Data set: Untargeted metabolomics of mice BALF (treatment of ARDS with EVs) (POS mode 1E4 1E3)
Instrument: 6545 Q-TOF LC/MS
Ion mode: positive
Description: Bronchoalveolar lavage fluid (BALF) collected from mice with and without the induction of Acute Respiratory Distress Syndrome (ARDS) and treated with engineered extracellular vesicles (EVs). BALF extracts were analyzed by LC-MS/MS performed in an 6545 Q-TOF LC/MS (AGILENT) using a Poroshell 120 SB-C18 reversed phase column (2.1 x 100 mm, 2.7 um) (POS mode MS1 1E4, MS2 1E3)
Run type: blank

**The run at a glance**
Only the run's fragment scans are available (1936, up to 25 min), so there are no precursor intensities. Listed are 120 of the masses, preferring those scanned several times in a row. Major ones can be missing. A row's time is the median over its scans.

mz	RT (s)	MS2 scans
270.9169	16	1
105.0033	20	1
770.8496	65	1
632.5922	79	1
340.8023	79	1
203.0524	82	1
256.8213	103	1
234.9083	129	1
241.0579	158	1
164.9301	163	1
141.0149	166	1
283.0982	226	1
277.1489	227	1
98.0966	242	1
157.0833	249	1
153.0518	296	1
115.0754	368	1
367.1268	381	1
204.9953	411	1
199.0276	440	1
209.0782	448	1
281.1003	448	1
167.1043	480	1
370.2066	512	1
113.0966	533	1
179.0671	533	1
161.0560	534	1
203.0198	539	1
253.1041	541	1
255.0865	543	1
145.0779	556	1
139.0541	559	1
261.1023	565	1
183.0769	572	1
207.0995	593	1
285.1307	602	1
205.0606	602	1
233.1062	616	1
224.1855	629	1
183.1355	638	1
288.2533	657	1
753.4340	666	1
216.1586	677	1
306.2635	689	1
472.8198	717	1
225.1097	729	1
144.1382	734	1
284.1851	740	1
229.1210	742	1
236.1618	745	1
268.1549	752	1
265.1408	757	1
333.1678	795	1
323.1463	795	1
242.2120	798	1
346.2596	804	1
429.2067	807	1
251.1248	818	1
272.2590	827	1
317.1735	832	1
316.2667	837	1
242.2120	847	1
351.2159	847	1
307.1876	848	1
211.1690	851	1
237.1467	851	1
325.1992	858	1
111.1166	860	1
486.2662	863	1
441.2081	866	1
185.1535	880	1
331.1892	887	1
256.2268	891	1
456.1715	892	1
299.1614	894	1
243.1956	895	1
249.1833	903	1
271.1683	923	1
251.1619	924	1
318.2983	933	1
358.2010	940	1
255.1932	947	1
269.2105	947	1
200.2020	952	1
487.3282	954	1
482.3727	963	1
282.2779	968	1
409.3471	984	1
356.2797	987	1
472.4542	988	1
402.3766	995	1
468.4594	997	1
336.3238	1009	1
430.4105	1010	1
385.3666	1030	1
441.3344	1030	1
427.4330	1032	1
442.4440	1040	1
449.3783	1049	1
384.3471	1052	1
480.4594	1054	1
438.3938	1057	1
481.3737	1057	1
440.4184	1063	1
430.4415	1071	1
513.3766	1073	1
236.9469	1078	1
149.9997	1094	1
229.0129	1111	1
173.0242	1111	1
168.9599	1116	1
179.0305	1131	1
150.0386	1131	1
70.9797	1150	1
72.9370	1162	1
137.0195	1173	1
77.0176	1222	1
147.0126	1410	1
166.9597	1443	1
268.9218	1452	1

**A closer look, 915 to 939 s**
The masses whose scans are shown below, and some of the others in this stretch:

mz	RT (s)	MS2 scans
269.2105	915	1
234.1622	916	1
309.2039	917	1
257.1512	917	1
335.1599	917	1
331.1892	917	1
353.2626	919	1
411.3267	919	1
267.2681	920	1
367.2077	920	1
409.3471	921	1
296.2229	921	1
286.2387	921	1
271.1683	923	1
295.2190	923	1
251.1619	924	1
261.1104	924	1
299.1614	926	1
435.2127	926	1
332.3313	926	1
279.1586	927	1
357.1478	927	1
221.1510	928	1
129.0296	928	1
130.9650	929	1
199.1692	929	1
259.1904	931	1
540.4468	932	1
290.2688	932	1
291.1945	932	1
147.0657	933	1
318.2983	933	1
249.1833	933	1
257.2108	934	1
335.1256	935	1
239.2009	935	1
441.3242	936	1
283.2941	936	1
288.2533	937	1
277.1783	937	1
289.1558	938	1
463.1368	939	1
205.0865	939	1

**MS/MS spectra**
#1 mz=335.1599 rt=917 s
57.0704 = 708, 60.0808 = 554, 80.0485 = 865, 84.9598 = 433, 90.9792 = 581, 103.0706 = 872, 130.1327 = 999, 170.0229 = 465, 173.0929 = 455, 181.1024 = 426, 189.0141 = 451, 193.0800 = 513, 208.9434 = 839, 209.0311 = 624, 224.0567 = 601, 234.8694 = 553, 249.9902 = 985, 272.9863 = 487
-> Unassigned.

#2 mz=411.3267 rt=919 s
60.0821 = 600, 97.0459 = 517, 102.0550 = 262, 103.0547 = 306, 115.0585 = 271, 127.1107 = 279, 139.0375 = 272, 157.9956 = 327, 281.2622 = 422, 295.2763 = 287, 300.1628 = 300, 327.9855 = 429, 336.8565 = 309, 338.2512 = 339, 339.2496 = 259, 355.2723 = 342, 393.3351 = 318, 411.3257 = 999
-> No annotation.

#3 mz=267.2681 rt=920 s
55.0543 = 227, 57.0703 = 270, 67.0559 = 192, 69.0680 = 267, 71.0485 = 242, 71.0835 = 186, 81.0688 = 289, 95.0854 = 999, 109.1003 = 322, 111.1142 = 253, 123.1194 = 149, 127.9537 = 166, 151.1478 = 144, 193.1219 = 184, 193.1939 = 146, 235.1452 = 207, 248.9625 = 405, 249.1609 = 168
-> C18H35O+; most likely C18H34O as [M+H]+. No structure assigned. Some main peaks are unassigned, so the spectrum may be mixed.

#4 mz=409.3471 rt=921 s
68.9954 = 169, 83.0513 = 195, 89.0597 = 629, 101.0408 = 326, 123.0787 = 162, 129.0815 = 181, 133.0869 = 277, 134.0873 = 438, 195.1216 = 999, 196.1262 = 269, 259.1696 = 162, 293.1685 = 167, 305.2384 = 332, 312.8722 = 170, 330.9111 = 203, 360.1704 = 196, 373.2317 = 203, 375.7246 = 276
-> Unknown.

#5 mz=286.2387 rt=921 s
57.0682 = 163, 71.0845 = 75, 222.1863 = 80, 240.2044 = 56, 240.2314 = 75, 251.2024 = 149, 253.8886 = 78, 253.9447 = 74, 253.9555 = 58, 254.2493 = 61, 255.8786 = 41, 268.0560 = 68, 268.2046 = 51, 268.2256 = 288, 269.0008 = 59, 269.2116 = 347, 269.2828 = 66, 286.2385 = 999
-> Composition C16H32NO3+; not identified further. Estimated probability 0.93.
Annotated peaks:
71.0845 = C5H11+
222.1863 = C14H24NO+
240.2314 = C15H30NO+ (CH2O2 lost)
251.2024 = C16H27O2+ (H2O + NH3 lost)
268.2256 = C16H30NO2+ (H2O lost)
269.2116 = C16H29O3+ (NH3 lost)
286.2385 = C16H32NO3+ (precursor)

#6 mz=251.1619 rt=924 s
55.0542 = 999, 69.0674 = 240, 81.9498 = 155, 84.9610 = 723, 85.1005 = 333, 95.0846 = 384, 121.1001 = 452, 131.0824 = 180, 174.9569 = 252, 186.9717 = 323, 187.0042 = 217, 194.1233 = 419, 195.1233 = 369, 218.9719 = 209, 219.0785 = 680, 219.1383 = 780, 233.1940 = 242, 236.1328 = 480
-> Ion formula probably C13H24NaO3+. Some main peaks are unassigned, so the spectrum may be mixed.

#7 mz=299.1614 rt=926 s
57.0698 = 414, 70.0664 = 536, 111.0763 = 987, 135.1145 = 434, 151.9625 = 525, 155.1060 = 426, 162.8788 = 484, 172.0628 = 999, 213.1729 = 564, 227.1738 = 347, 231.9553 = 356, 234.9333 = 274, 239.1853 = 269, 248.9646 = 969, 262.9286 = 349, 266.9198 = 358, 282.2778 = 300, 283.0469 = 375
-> Not annotated.

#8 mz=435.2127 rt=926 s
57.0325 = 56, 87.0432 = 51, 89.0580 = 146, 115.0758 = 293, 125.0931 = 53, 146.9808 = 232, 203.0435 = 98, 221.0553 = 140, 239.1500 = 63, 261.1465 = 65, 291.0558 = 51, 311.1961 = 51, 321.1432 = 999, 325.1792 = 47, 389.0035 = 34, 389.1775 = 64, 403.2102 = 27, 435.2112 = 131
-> C18H37NaO8P+; most likely C18H37O8P as [M+Na]+. No structure assigned. Estimated probability 0.93. Likely class: Organic phosphoric acids and derivatives.
Annotated peaks:
57.0325 = C3H5O+
87.0432 = C4H7O2+
115.0758 = C6H11O2+
125.0931 = C6H14NaO+
146.9808 = C2H5NaO4P+
203.0435 = C6H13NaO4P+
261.1465 = C16H21O3+
311.1961 = C14H32O5P+ (C4H5NaO3 lost)
325.1792 = C14H30O6P+ (C4H7NaO2 lost)
435.2112 = C18H37NaO8P+ (precursor)
Ranked candidates for C18H37O8P [M+Na]+:
bis(2-butoxyethyl) 2-(4-oxobutoxy)ethyl phosphate, CCCCOCCOP(=O)(OCCOCCCC)OCCOCCCC=O (0.11)
CCCCOCCOP(=O)(OCCOCCCC)OCCOC(=O)CCC (in silico) (0.08)
CCCCOCCOP(=O)(OCCOCCCC)OCCOC(=O)C(C)C (in silico) (0.03)
something else (0.78)

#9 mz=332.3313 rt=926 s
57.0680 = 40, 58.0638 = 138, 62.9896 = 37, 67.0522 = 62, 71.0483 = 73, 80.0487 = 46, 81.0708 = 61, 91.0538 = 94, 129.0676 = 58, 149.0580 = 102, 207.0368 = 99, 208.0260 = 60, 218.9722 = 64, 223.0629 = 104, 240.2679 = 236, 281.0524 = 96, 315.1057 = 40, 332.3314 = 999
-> [M]+ of C23H42N; a weak lead is Benzyl-dimethyl-tetradecylammonium, CCCCCCCCCCCCCC[N+](C)(C)Cc1ccccc1 or something close to it.

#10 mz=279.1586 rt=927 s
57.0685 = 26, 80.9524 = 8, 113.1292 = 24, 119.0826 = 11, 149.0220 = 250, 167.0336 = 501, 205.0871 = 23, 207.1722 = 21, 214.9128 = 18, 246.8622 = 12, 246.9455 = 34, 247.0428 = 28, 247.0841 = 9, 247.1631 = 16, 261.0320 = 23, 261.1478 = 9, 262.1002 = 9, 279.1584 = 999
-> [M+H]+ of C16H22O4; a weak lead is MEHP, CCCCC(CC)COC(=O)c1ccccc1C(=O)O or something close to it. Estimated probability 0.63. Likely class: Benzene and substituted derivatives.
Annotated peaks:
57.0685 = C4H9+
149.0220 = C8H5O3+ (C8H18O lost)
167.0336 = C8H7O4+ (C8H16 lost)
205.0871 = C12H13O3+ (C4H10O lost)
207.1722 = C14H23O+ (C2O3 lost)
279.1584 = C16H23O4+ (precursor)
Ranked candidates for C16H22O4 [M+H]+:
MEHP, CCCCC(CC)COC(=O)c1ccccc1C(=O)O (0.47)
Octyl hydrogen phthalate, CCCCCCCCOC(=O)c1ccccc1C(=O)O (0.04)
something else (0.49)

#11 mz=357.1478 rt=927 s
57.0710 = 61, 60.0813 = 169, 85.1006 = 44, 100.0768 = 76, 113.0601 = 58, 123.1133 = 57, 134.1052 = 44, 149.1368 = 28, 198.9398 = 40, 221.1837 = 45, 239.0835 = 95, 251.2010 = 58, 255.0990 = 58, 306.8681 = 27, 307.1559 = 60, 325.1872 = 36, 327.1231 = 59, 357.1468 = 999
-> Unknown.

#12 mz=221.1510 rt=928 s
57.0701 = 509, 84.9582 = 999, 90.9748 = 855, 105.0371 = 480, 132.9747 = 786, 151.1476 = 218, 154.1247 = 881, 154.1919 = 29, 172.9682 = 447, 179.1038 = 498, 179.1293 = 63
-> Composition C12H22NaO2+; not identified further. This ion alone may not settle the call. Some main peaks are unassigned, so the spectrum may be mixed.

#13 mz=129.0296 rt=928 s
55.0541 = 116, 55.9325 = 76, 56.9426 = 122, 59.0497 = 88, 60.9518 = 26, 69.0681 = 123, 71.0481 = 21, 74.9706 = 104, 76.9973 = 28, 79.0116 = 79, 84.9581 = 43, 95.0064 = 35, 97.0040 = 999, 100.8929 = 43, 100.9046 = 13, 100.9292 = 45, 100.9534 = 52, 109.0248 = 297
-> Neutral losses: CH4O to 97.0040.

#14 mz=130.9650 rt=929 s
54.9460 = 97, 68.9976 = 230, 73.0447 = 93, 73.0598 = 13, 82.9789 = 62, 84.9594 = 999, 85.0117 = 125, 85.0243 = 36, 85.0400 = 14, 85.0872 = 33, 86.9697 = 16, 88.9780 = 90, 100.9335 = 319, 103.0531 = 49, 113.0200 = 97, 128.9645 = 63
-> Likely inorganic or metal-containing ion. Estimated probability 0.80.

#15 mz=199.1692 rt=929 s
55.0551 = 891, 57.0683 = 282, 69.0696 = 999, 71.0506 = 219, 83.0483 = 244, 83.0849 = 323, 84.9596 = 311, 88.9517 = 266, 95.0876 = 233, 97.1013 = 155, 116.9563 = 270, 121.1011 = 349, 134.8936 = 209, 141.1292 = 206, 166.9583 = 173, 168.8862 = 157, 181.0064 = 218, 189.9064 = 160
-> Composition C12H23O2+; not identified further. Estimated probability 0.99.
Annotated peaks:
55.0551 = C4H7+ (C8H16O2 lost)
57.0683 = C4H9+ (C8H14O2 lost)
69.0696 = C5H9+ (C7H14O2 lost)
71.0506 = C4H7O+ (C8H16O lost)
83.0483 = C5H7O+ (C7H16O lost)
83.0849 = C6H11+ (C6H12O2 lost)
97.1013 = C7H13+ (C5H10O2 lost)
121.1011 = C9H13+
Ranked candidates for C12H22O2 [M+H]+:
Citronellyl acetate, CC(=O)OCCC(C)CCC=C(C)C (0.11)
Citronellyloxyacetaldehyde, CC(C)=CCCC(C)CCOCC=O (0.10)
5-Dodecanolide, CCCCCCCC1CCCC(=O)O1 (0.05)
something else (0.74)

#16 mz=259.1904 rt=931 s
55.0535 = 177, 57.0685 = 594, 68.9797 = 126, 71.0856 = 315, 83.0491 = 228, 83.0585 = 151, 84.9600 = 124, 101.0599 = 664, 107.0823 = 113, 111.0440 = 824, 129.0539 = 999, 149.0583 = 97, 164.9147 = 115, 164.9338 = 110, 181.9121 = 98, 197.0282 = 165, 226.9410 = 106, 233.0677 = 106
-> C14H27O4+; most likely C14H26O4 as [M+H]+. No structure assigned. Estimated probability 0.92. Likely class: Fatty Acyls.
Annotated peaks:
55.0535 = C4H7+
57.0685 = C4H9+
71.0856 = C5H11+ (C9H16O4 lost)
83.0491 = C5H7O+ (C9H20O3 lost)
101.0599 = C5H9O2+ (C9H18O2 lost)
111.0440 = C6H7O2+
129.0539 = C6H9O3+ (C8H18O lost)
Ranked candidates for C14H26O4 [M+H]+:
Mono(2-ethylhexyl) adipate, CCCCC(CC)COC(=O)CCCCC(=O)O (0.20)
Diisobutyl adipate, CC(C)COC(=O)CCCCC(=O)OCC(C)C (0.07)
something else (0.73)

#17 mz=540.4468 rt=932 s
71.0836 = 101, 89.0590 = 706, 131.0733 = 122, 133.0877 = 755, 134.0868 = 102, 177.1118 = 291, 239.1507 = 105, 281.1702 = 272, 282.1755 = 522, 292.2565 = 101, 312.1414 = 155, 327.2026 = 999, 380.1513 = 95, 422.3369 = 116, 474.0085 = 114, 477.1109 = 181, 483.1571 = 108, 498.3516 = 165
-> Ion formula probably C28H62NO8+. Estimated probability 0.43.
Annotated peaks:
239.1507 = C10H23O6+
327.2026 = C14H31O8+

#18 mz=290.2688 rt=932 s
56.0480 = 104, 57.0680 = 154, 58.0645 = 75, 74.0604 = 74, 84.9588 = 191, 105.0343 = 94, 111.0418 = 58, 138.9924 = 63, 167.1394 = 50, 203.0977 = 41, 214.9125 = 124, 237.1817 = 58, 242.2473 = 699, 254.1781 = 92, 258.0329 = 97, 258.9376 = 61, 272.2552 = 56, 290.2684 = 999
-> Ion formula probably C16H36NO3+. Estimated probability 0.86.
Annotated peaks:
56.0480 = C3H6N+
58.0645 = C3H8N+
74.0604 = C3H8NO+
242.2473 = C15H32NO+ (CH4O2 lost)
290.2684 = C16H36NO3+ (precursor)

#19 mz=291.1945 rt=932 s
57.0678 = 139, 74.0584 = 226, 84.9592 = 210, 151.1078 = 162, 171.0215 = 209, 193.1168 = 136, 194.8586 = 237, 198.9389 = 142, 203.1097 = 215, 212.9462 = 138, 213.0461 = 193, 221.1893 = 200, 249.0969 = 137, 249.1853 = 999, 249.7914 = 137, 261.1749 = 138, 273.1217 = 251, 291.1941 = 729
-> Ion formula probably C16H28NaO3+. This ion alone may not settle the call. Some main peaks are unassigned, so the spectrum may be mixed.

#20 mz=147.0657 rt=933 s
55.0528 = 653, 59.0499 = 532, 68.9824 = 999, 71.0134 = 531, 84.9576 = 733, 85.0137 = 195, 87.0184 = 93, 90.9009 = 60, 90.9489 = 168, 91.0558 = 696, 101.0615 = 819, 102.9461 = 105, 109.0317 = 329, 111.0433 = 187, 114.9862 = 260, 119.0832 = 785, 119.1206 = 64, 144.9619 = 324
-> C6H11O4+; most likely C6H10O4 as [M+H]+. No structure assigned. Some main peaks are unassigned, so the spectrum may be mixed.

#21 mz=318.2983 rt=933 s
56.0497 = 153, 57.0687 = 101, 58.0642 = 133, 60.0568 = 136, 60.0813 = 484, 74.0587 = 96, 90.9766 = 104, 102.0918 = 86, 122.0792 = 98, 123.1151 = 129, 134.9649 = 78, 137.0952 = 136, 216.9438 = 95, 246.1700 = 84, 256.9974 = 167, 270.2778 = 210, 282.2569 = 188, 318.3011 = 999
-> Tentative formulas, best first: C18H40NO3+, score 0.57. Assuming C18H40NO3+: peaks explained: 270.2778 C17H36NO+, 137.0952 C9H13O+, 102.0918 C5H12NO+, 74.0587 C3H8NO+, 60.0813 C3H10N+, 58.0642 C3H8N+, 57.0687 C4H9+, 56.0497 C3H6N+.

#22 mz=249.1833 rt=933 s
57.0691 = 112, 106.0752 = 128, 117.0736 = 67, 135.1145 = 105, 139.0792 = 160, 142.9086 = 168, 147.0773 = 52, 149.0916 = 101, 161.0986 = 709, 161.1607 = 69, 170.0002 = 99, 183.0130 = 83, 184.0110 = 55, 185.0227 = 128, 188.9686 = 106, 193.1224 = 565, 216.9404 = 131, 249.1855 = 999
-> Ion formula probably C16H25O2+. A better scan would help confirm this.

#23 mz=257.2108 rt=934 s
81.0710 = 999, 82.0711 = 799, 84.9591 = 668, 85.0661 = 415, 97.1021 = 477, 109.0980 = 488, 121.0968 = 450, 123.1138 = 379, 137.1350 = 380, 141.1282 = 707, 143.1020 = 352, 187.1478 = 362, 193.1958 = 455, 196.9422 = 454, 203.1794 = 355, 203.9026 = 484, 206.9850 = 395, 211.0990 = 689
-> Ion formula probably C15H29O3+. Some main peaks are unassigned, so the spectrum may be mixed.

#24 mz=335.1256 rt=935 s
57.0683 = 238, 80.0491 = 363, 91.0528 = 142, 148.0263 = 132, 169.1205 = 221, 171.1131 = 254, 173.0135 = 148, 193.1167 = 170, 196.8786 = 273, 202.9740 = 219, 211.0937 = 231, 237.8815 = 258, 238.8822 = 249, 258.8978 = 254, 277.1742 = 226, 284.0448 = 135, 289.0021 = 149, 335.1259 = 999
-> Ion formula probably C19H20NaO4+.

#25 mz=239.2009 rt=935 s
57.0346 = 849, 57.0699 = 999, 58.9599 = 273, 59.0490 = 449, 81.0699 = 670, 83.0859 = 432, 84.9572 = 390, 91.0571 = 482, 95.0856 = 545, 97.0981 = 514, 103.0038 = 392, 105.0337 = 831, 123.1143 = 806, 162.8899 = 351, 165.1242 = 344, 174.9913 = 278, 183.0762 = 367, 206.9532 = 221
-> Ion formula probably C15H27O2+. Some main peaks are unassigned, so the spectrum may be mixed.

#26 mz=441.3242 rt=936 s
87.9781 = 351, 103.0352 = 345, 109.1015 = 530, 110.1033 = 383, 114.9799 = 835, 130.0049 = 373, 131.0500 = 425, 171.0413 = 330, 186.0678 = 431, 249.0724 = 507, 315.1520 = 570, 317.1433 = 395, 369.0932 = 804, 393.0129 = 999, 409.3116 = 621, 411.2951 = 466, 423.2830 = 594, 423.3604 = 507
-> No annotation.

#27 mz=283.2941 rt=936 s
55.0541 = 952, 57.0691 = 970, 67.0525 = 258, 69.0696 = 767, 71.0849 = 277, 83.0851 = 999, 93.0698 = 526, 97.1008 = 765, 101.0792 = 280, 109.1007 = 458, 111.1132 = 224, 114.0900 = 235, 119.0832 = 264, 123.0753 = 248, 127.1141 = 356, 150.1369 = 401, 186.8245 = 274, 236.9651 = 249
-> Unknown.

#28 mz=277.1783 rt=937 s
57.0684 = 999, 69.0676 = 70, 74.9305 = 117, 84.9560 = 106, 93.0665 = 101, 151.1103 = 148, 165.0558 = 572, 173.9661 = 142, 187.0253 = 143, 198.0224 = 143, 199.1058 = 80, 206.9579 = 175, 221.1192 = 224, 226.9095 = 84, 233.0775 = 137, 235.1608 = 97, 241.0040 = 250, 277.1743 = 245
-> Tentative formulas, best first: C17H25O3+, score 0.12.

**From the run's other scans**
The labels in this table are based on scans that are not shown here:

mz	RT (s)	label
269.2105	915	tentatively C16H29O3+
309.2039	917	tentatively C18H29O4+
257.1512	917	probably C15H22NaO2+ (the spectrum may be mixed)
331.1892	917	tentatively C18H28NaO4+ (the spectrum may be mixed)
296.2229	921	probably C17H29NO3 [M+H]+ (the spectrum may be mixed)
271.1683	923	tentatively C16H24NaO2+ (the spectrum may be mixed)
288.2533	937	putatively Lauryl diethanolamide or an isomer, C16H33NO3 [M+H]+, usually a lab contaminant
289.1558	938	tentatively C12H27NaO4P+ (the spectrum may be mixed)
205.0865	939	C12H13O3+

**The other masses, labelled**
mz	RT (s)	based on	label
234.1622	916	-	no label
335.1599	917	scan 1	no label
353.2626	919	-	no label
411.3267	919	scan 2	no label
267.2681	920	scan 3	probably C18H34O [M+H]+ (the spectrum may be mixed)
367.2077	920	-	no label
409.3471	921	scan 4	no label
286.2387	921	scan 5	C16H32NO3+
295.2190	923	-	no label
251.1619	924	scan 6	tentatively C13H24NaO3+ (the spectrum may be mixed)
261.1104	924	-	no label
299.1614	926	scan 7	no label
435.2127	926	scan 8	probably C18H37O8P [M+Na]+
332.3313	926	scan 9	tentatively Benzyl-dimethyl-tetradecylammonium or an isomer, C23H42N [M]+, usually a lab contaminant
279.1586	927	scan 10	tentatively MEHP or an isomer, C16H22O4 [M+H]+, usually a lab contaminant
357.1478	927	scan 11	no label
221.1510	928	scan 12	probably C12H22NaO2+ (the spectrum may be mixed)
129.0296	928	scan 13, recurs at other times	no label (perhaps background, or a peak's tail)
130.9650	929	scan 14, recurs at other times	probably an inorganic or metal-containing ion (perhaps background, or a peak's tail)
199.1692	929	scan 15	C12H23O2+
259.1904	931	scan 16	probably C14H26O4 [M+H]+
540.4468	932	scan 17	tentatively C28H62NO8+
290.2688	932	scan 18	tentatively C16H36NO3+
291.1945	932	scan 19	tentatively C16H28NaO3+ (the spectrum may be mixed)
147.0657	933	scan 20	probably C6H10O4 [M+H]+ (the spectrum may be mixed)
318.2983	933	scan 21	no label
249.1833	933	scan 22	tentatively C16H25O2+
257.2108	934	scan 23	tentatively C15H29O3+ (the spectrum may be mixed)
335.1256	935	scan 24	tentatively C19H20NaO4+
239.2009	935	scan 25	tentatively C15H27O2+ (the spectrum may be mixed)
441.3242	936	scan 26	no label
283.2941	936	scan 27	no label
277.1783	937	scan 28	no label
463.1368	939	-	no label